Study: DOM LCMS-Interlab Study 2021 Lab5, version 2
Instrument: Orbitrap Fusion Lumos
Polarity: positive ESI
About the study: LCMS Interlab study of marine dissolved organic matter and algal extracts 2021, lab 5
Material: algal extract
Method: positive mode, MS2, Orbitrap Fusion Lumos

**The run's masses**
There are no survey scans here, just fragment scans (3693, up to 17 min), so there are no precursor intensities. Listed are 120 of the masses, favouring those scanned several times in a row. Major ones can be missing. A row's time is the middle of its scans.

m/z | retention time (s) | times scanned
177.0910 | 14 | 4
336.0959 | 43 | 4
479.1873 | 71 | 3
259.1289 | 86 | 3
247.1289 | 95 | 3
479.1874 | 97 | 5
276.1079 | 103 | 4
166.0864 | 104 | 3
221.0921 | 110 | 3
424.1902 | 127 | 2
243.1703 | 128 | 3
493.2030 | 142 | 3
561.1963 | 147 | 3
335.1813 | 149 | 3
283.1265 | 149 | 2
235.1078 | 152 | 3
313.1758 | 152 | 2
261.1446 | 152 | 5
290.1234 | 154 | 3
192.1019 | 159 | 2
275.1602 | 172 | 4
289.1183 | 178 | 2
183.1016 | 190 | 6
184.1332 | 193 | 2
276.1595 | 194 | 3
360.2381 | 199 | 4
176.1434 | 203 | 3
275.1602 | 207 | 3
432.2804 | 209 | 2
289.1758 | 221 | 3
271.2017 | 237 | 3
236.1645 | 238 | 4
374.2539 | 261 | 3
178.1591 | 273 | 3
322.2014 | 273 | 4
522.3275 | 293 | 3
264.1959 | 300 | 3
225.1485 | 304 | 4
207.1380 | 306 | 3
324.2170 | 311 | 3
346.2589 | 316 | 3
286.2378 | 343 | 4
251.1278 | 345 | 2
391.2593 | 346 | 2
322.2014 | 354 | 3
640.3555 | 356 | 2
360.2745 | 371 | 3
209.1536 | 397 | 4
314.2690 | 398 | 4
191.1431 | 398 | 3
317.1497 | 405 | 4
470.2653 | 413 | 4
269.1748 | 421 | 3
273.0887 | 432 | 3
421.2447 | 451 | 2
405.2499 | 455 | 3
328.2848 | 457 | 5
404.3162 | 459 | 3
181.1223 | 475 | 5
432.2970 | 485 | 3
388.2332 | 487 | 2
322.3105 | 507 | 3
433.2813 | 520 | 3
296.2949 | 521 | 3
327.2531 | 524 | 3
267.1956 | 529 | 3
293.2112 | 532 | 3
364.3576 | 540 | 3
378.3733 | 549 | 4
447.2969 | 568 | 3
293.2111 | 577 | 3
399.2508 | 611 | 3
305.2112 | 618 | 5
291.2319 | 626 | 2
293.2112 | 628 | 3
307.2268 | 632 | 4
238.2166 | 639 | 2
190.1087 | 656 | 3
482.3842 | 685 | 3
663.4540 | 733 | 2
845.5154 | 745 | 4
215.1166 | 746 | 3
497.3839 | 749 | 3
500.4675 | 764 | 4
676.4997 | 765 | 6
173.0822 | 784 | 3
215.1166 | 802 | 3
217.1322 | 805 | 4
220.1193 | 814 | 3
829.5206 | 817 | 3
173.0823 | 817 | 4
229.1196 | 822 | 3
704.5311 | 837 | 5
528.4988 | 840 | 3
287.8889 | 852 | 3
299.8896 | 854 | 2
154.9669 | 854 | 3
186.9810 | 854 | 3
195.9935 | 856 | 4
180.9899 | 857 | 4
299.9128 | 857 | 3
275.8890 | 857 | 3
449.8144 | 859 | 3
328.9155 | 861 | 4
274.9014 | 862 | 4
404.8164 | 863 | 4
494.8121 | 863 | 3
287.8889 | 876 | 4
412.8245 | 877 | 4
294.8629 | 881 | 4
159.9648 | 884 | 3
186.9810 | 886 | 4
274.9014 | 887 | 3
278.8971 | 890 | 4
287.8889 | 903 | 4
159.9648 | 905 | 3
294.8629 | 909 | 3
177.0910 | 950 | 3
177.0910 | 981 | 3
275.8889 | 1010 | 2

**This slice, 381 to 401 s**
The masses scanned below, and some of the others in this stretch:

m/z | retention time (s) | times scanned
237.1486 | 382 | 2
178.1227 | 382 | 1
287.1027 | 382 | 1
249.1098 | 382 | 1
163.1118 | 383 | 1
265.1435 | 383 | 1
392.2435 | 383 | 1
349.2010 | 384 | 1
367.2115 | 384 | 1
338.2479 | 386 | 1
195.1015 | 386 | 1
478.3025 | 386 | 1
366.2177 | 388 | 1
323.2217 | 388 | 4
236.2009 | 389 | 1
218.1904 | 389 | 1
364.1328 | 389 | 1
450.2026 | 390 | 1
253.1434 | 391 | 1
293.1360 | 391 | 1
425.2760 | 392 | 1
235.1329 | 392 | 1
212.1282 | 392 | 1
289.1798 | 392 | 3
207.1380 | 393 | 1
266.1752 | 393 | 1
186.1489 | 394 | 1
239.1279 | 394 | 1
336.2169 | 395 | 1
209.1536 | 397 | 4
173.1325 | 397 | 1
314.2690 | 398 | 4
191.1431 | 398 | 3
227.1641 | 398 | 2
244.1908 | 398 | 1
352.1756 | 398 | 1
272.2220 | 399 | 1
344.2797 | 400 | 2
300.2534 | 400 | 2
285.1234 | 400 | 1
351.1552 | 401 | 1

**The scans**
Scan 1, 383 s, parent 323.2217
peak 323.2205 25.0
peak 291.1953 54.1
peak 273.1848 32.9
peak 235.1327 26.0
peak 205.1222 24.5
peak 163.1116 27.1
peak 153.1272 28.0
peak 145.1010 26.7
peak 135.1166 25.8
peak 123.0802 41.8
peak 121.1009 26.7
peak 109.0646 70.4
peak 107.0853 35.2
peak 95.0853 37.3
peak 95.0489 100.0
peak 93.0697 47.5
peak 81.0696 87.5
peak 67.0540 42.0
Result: The ion is C19H31O4+.
Peak formulas, by exact mass:
- 67.0540 C5H7+
- 81.0696 C6H9+
- 93.0697 C7H9+
- 95.0489 C6H7O+
- 95.0853 C7H11+
- 107.0853 C8H11+
- 109.0646 C7H9O+
- 121.1009 C9H13+
- 123.0802 C8H11O+
- 135.1166 C10H15+
- 145.1010 C11H13+
- 153.1272 C10H17O+
- 163.1116 C11H15O+
- 205.1222 C13H17O2+
- 235.1327 C14H19O3+
- 273.1848 C18H25O2+
- 291.1953 C18H27O3+
- 323.2205 C19H31O4+ (precursor)

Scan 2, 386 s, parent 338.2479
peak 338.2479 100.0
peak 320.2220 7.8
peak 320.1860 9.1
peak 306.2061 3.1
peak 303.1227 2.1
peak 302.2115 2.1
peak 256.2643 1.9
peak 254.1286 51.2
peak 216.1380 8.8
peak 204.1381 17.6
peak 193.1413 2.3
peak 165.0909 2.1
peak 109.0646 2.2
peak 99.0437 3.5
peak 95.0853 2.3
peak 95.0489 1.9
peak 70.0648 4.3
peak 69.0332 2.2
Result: Fragments with one fitting formula: 99.0437 C5H7O2+, 70.0648 C4H8N+. No confident formula. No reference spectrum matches.

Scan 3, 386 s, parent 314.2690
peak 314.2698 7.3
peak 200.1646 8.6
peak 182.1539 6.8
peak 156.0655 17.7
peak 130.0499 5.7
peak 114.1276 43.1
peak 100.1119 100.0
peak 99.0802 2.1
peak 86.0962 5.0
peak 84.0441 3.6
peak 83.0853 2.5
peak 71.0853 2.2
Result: The ion is C18H36NO3+.
Peak formulas, by exact mass:
- 86.0962 C5H12N+
- 100.1119 C6H14N+
- 114.1276 C7H16N+
- 130.0499 C5H8NO3+
- 182.1539 C11H20NO+
- 200.1646 C11H22NO2+
- 314.2698 C18H36NO3+ (precursor)

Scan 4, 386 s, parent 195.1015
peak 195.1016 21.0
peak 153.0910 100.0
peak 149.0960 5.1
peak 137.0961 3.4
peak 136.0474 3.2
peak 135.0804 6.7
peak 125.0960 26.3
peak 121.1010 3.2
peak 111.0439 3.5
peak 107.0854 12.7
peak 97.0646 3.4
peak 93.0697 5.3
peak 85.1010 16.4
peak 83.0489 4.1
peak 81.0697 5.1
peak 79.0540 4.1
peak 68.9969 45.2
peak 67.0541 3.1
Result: The ion is C11H15O3+.
Peak formulas, by exact mass:
- 68.9969 C3HO2+
- 79.0540 C6H7+
- 81.0697 C6H9+
- 83.0489 C5H7O+
- 93.0697 C7H9+
- 107.0854 C8H11+
- 125.0960 C8H13O+
- 135.0804 C9H11O+
- 149.0960 C10H13O+
- 153.0910 C9H13O2+
- 195.1016 C11H15O3+ (precursor)

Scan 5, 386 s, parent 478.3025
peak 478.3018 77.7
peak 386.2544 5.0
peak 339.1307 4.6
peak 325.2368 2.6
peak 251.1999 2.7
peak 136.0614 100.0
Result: Ion C24H40N5O5+, likely [M+H]+ of C24H39N5O5; structure open.
Chance of each structure for C24H39N5O5 [M+H]+:
- O=C(CCCCCCCCCCCCCCC(=O)OCC(O)CO)Nc1ncnc2nc[nH]c12 (in silico) (10%)
- none of these (90%)
Peak formulas, by exact mass:
- 136.0614 C5H6N5+
- 386.2544 C21H32N5O2+
- 478.3018 C24H40N5O5+ (precursor)

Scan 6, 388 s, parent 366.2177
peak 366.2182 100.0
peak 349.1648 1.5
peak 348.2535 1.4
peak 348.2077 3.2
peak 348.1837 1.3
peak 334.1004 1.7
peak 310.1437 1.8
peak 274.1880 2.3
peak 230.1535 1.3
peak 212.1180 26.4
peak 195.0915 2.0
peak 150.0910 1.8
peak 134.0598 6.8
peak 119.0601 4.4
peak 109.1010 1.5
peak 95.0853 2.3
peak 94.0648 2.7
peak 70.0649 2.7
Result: Ion C22H28N3O2+, likely [M+H]+ of C22H27N3O2; structure open.
Peak formulas, by exact mass:
- 70.0649 C4H8N+
- 94.0648 C6H8N+
- 95.0853 C7H11+
- 109.1010 C8H13+
- 119.0601 C7H7N2+
- 134.0598 C8H8NO+
- 150.0910 C9H12NO+
- 195.0915 C13H11N2+
- 212.1180 C13H14N3+
- 230.1535 C15H20NO+
- 366.2182 C22H28N3O2+ (precursor)

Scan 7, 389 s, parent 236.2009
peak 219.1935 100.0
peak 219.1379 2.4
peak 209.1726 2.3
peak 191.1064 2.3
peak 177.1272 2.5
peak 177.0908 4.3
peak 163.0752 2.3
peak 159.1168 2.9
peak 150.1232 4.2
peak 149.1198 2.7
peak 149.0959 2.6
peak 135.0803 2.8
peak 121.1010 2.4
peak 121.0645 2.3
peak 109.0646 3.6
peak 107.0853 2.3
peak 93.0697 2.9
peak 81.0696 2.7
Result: Ion formula probably C15H26NO+. Some main peaks are unassigned, so the spectrum may be mixed.

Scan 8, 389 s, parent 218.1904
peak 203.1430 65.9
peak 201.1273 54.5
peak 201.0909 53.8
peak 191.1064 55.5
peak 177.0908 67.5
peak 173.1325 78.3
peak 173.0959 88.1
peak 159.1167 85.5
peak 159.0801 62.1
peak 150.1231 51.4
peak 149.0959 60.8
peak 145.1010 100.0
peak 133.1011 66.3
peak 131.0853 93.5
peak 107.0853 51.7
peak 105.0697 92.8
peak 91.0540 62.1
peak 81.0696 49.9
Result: Ion formula probably C15H24N+. Some main peaks are unassigned, so the spectrum may be mixed.

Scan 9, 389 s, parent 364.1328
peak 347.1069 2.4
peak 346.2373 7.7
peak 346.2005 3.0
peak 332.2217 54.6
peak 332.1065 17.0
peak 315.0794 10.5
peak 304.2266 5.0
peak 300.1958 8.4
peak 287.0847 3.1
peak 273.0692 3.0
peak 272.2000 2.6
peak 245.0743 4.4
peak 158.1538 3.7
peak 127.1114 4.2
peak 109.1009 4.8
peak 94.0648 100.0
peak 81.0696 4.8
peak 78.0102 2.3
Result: Neutral losses: CH4O to 332.1065. Fragments with one fitting formula: 94.0648 C6H8N+. No confident formula. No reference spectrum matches.

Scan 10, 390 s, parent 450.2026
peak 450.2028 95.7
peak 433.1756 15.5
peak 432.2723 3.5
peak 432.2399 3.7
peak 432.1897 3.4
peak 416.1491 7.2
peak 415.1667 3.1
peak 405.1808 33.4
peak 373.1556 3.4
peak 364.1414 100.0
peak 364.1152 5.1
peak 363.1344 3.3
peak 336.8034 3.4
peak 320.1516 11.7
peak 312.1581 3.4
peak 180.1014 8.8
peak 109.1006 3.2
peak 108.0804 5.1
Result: Ion formula probably C25H28N3O5+.
Peak formulas, by exact mass:
- 108.0804 C7H10N+
- 180.1014 C10H14NO2+
- 320.1516 C20H20N2O2+•
- 364.1414 C21H20N2O4+•
- 405.1808 C24H25N2O4+
- 433.1756 C25H25N2O5+
- 450.2028 C25H28N3O5+ (precursor)

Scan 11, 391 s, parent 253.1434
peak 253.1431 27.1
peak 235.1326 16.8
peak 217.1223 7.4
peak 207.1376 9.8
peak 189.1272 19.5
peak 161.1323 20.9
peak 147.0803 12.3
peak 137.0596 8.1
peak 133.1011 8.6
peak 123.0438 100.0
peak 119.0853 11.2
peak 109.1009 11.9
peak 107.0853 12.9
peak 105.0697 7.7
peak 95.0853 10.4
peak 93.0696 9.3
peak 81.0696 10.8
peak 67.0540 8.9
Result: Ion C14H21O4+, likely [M+H]+ of C14H20O4; structure open.
Peak formulas, by exact mass:
- 67.0540 C5H7+
- 81.0696 C6H9+
- 93.0696 C7H9+
- 95.0853 C7H11+
- 105.0697 C8H9+
- 107.0853 C8H11+
- 109.1009 C8H13+
- 119.0853 C9H11+
- 123.0438 C7H7O2+
- 133.1011 C10H13+
- 137.0596 C8H9O2+
- 147.0803 C10H11O+
- 161.1323 C12H17+
- 189.1272 C13H17O+
- 207.1376 C13H19O2+
- 217.1223 C14H17O2+
- 235.1326 C14H19O3+
- 253.1431 C14H21O4+ (precursor)

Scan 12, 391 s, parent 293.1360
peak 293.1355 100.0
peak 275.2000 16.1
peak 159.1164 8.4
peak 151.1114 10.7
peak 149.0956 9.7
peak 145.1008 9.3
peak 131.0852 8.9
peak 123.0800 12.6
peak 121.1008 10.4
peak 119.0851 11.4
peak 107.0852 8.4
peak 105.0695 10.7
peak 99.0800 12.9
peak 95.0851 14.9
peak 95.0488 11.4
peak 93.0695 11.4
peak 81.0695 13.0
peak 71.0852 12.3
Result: Ion C14H22NaO5+, likely [M+Na]+ of C14H22O5; structure open.
Peak formulas, by exact mass:
- 71.0852 C5H11+
- 81.0695 C6H9+
- 93.0695 C7H9+
- 95.0488 C6H7O+
- 95.0851 C7H11+
- 99.0800 C6H11O+
- 105.0695 C8H9+
- 107.0852 C8H11+
- 119.0851 C9H11+
- 121.1008 C9H13+
- 123.0800 C8H11O+
- 131.0852 C10H11+
- 145.1008 C11H13+
- 149.0956 C10H13O+
- 151.1114 C10H15O+
- 159.1164 C12H15+
- 293.1355 C14H22NaO5+ (precursor)

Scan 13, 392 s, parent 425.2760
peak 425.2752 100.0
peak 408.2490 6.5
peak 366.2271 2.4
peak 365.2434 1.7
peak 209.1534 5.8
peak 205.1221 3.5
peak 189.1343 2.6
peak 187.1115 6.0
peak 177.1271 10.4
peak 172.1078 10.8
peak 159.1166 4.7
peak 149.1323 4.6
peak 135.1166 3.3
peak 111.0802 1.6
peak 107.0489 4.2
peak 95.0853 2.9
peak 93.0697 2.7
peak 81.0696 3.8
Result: The ion is C21H37N4O5+.
Peak formulas, by exact mass:
- 81.0696 C6H9+
- 93.0697 C7H9+
- 95.0853 C7H11+
- 107.0489 C7H7O+
- 111.0802 C7H11O+
- 135.1166 C10H15+
- 149.1323 C11H17+
- 159.1166 C12H15+
- 172.1078 C7H14N3O2+
- 177.1271 C12H17O+
- 187.1115 C13H15O+
- 189.1343 C7H17N4O2+
- 205.1221 C13H17O2+
- 209.1534 C13H21O2+
- 365.2434 C20H33N2O4+
- 366.2271 C20H32NO5+
- 408.2490 C21H34N3O5+
- 425.2752 C21H37N4O5+ (precursor)

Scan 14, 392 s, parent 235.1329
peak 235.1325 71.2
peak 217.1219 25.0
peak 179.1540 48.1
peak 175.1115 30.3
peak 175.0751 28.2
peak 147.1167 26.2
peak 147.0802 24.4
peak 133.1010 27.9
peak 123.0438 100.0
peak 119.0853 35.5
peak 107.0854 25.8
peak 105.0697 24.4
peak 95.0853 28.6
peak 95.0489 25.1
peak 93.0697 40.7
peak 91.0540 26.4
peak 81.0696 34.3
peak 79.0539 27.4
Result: Comes out with scan 11, and the two masses fit one molecule, C14H20O4, as [M+H]+ there and [M+H-H2O]+ here. That would make the ion C14H19O3+.
Peak formulas, by exact mass:
- 79.0539 C6H7+
- 81.0696 C6H9+
- 91.0540 C7H7+
- 93.0697 C7H9+
- 95.0489 C6H7O+
- 95.0853 C7H11+
- 105.0697 C8H9+
- 107.0854 C8H11+
- 119.0853 C9H11+
- 123.0438 C7H7O2+
- 133.1010 C10H13+
- 147.0802 C10H11O+
- 147.1167 C11H15+
- 175.0751 C11H11O2+
- 175.1115 C12H15O+
- 217.1219 C14H17O2+
- 235.1325 C14H19O3+ (precursor)

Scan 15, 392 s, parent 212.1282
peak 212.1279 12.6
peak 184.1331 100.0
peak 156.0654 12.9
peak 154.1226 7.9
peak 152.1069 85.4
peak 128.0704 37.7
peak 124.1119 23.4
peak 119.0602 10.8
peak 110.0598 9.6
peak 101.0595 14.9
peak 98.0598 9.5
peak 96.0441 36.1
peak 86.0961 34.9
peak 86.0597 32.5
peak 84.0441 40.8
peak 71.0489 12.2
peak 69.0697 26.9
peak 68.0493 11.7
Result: The ion is C11H18NO3+.
Peak formulas, by exact mass:
- 68.0493 C4H6N+
- 69.0697 C5H9+
- 71.0489 C4H7O+
- 84.0441 C4H6NO+
- 86.0597 C4H8NO+
- 86.0961 C5H12N+
- 96.0441 C5H6NO+
- 98.0598 C5H8NO+
- 101.0595 C5H9O2+
- 110.0598 C6H8NO+
- 124.1119 C8H14N+
- 128.0704 C6H10NO2+
- 152.1069 C9H14NO+
- 154.1226 C9H16NO+
- 156.0654 C7H10NO3+
- 184.1331 C10H18NO2+
- 212.1279 C11H18NO3+ (precursor)

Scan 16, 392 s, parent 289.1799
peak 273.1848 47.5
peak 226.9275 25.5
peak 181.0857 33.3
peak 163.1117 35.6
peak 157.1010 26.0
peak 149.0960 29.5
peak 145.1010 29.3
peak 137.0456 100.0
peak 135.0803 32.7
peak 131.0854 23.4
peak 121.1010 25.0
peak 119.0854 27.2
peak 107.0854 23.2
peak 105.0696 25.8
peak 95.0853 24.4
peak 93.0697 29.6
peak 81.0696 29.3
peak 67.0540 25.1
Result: Ion formula probably C18H25O3+.
Peak formulas, by exact mass:
- 67.0540 C5H7+
- 81.0696 C6H9+
- 93.0697 C7H9+
- 95.0853 C7H11+
- 105.0696 C8H9+
- 107.0854 C8H11+
- 119.0854 C9H11+
- 121.1010 C9H13+
- 131.0854 C10H11+
- 135.0803 C9H11O+
- 145.1010 C11H13+
- 149.0960 C10H13O+
- 157.1010 C12H13+
- 163.1117 C11H15O+
- 181.0857 C10H13O3+

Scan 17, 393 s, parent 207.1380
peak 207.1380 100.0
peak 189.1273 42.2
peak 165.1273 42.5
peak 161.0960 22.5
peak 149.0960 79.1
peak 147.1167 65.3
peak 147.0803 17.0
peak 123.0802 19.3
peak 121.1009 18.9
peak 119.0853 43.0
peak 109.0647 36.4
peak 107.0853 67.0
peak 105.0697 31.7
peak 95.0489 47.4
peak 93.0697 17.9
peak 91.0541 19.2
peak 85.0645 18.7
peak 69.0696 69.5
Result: The ion is C13H19O2+.
Peak formulas, by exact mass:
- 69.0696 C5H9+
- 85.0645 C5H9O+
- 91.0541 C7H7+
- 93.0697 C7H9+
- 95.0489 C6H7O+
- 105.0697 C8H9+
- 107.0853 C8H11+
- 109.0647 C7H9O+
- 119.0853 C9H11+
- 121.1009 C9H13+
- 123.0802 C8H11O+
- 147.0803 C10H11O+
- 147.1167 C11H15+
- 149.0960 C10H13O+
- 161.0960 C11H13O+
- 165.1273 C11H17O+
- 189.1273 C13H17O+
- 207.1380 C13H19O2+ (precursor)

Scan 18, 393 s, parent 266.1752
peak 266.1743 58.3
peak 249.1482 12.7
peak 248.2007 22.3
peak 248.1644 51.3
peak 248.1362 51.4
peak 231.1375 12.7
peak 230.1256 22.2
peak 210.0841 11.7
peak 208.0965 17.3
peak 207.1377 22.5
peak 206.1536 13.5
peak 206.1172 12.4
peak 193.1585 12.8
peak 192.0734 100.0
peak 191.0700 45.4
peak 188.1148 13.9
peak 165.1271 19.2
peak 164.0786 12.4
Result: Ion C15H24NO3+, likely [M+H]+ of C15H23NO3; structure open.

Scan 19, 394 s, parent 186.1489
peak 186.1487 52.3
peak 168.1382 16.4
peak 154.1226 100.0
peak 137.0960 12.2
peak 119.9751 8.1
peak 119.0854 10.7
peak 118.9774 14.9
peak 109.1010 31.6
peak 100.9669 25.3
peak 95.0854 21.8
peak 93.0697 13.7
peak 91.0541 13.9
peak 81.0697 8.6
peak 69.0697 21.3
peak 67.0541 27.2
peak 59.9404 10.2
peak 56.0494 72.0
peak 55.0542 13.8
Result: Ion formula probably C10H20NO2+. A better scan would help confirm this.
Peak formulas, by exact mass:
- 55.0542 C4H7+
- 56.0494 C3H6N+
- 67.0541 C5H7+
- 69.0697 C5H9+
- 81.0697 C6H9+
- 91.0541 C7H7+
- 93.0697 C7H9+
- 95.0854 C7H11+
- 109.1010 C8H13+
- 119.0854 C9H11+
- 137.0960 C9H13O+
- 154.1226 C9H16NO+
- 168.1382 C10H18NO+
- 186.1487 C10H20NO2+ (precursor)

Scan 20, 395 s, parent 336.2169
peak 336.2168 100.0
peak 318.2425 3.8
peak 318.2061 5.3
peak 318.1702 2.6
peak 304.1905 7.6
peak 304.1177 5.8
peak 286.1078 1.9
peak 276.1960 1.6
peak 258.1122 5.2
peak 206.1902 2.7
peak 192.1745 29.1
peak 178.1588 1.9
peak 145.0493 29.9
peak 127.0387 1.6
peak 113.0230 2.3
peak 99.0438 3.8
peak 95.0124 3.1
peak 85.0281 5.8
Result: Ion formula probably C19H30NO4+.
Peak formulas, by exact mass:
- 85.0281 C4H5O2+
- 95.0124 C5H3O2+
- 99.0438 C5H7O2+
- 113.0230 C5H5O3+
- 127.0387 C6H7O3+
- 145.0493 C6H9O4+
- 178.1588 C12H20N+
- 192.1745 C13H22N+
- 206.1902 C14H24N+
- 276.1960 C17H26NO2+
- 304.1905 C18H26NO3+
- 318.2061 C19H28NO3+
- 336.2168 C19H30NO4+ (precursor)

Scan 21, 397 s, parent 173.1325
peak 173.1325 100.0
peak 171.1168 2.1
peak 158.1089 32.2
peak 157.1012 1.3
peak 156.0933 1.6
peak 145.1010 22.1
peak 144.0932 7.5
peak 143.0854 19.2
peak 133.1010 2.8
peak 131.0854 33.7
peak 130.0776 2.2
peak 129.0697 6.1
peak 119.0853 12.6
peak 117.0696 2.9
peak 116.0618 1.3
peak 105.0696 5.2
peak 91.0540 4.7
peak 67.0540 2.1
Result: The ion is C13H17+.
Peak formulas, by exact mass:
- 67.0540 C5H7+
- 91.0540 C7H7+
- 105.0696 C8H9+
- 117.0696 C9H9+
- 119.0853 C9H11+
- 129.0697 C10H9+
- 131.0854 C10H11+
- 133.1010 C10H13+
- 143.0854 C11H11+
- 144.0932 C11H12+•
- 145.1010 C11H13+
- 158.1089 C12H14+•
- 173.1325 C13H17+ (precursor)

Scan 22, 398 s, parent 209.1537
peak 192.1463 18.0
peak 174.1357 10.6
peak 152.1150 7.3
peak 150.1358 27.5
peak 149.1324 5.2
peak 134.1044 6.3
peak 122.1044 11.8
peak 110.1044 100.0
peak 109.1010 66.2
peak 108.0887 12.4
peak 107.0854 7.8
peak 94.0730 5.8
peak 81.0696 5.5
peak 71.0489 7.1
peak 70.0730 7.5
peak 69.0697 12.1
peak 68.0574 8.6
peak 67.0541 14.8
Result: Ion formula probably C13H21O2+. Some main peaks are unassigned, so the spectrum may be mixed.

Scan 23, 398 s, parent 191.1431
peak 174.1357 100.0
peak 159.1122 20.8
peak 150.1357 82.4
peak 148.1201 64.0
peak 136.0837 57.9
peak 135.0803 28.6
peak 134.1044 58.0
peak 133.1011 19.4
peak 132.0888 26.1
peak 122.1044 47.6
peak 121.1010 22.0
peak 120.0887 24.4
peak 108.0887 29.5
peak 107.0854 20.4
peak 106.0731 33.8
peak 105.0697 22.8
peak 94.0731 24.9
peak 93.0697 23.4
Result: The ion is C13H19O+. A better scan would help confirm this. Some main peaks are unassigned, so the spectrum may be mixed.

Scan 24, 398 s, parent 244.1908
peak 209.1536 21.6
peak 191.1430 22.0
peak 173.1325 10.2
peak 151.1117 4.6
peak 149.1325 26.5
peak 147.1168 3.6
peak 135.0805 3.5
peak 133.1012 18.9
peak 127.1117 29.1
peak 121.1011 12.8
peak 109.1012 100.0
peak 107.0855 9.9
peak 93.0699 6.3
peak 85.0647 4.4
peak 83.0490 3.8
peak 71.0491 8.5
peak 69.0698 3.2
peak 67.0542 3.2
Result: Ion C13H26NO3+, likely [M+NH4]+ of C13H22O3; structure open.
Peak formulas, by exact mass:
- 71.0491 C4H7O+
- 85.0647 C5H9O+
- 93.0699 C7H9+
- 107.0855 C8H11+
- 109.1012 C8H13+
- 121.1011 C9H13+
- 127.1117 C8H15O+
- 133.1012 C10H13+
- 149.1325 C11H17+
- 151.1117 C10H15O+
- 173.1325 C13H17+
- 191.1430 C13H19O+
- 209.1536 C13H21O2+

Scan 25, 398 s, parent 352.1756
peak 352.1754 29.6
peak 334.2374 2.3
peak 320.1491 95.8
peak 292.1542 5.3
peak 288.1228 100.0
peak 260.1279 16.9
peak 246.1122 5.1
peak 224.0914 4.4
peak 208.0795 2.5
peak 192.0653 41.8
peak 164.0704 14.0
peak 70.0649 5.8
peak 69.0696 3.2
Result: Ion C18H26NO6+, likely [M+H]+ of C18H25NO6; structure open.
Peak formulas, by exact mass:
- 70.0649 C4H8N+
- 164.0704 C9H10NO2+
- 192.0653 C10H10NO3+
- 224.0914 C11H14NO4+
- 246.1122 C14H16NO3+
- 260.1279 C15H18NO3+
- 288.1228 C16H18NO4+
- 292.1542 C16H22NO4+
- 320.1491 C17H22NO5+
- 352.1754 C18H26NO6+ (precursor)

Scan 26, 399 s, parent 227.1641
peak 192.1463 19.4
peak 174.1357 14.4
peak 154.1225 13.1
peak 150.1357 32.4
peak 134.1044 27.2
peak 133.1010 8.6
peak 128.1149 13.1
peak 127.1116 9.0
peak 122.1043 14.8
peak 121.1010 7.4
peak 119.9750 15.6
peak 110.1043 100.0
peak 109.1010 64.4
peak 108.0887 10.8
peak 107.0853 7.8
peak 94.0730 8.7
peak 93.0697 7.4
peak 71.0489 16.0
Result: Appears at about the same time as scan 24, and the two masses fit one molecule, C13H22O3, as [M+NH4]+ there and [M+H]+ here. The ion is then C13H23O3+.

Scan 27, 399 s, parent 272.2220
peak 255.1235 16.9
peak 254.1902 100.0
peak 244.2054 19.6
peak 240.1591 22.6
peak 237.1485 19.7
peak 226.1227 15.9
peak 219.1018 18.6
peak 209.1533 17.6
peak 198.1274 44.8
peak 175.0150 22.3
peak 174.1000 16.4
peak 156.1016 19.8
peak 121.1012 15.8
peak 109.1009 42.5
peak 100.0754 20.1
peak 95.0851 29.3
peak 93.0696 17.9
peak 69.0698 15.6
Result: Ion formula probably C15H30NO3+.

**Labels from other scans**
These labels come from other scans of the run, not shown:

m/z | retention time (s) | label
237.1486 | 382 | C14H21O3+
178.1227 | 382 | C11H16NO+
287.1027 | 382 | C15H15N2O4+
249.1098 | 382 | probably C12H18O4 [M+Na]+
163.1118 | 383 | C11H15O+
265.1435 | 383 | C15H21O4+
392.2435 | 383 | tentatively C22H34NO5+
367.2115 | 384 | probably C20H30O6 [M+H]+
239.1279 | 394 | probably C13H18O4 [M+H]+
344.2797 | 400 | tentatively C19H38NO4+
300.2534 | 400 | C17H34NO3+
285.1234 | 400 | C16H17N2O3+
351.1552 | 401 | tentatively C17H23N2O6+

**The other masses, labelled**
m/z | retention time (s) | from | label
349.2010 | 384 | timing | probably [M+H-H2O]+ of the molecule that gives 367.2115 (C20H30O6)
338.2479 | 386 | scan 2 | unknown
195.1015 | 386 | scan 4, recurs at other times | C11H15O3+ (perhaps background, or a peak's tail)
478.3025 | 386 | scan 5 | probably C24H39N5O5 [M+H]+
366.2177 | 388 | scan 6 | probably C22H27N3O2 [M+H]+
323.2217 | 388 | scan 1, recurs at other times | C19H31O4+ (perhaps background, or a peak's tail)
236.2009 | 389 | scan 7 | tentatively C15H26NO+ (the spectrum may be mixed)
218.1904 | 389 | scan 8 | tentatively C15H24N+ (the spectrum may be mixed)
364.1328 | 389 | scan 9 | unknown
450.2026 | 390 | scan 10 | tentatively C25H28N3O5+
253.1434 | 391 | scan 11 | probably C14H20O4 [M+H]+
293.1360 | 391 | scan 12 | probably C14H22O5 [M+Na]+
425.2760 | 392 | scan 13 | C21H37N4O5+
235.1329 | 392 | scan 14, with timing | probably [M+H-H2O]+ of the molecule that gives 253.1434 (C14H20O4)
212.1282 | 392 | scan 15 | C11H18NO3+
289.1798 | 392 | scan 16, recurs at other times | tentatively C18H25O3+ (perhaps background, or a peak's tail)
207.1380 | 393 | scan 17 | C13H19O2+
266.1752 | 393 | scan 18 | probably C15H23NO3 [M+H]+
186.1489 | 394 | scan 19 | tentatively C10H20NO2+
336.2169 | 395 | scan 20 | tentatively C19H30NO4+
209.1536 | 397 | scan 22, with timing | probably [M+H-H2O]+ of the molecule that gives 244.1908 (C13H22O3)
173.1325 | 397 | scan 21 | C13H17+
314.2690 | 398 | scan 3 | C18H36NO3+
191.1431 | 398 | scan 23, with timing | probably [M+H-2H2O]+ of the molecule that gives 244.1908 (C13H22O3)
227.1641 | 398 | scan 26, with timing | probably [M+H]+ of the molecule that gives 244.1908 (C13H22O3)
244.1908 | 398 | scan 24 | probably C13H22O3 [M+NH4]+
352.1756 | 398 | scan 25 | probably C18H25NO6 [M+H]+
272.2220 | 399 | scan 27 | tentatively C15H30NO3+

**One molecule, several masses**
- At 384 s, 2 masses probably come from one molecule, C20H30O6: 367.2115 [M+H]+ and 349.2010 [M+H-H2O]+.
- At 391 s, 2 masses probably come from one molecule, C14H20O4: 253.1434 [M+H]+ and 235.1329 [M+H-H2O]+.
- At 398 s, 4 masses probably come from one molecule, C13H22O3: 244.1908 [M+NH4]+, 227.1641 [M+H]+, 209.1536 [M+H-H2O]+ and 191.1431 [M+H-2H2O]+.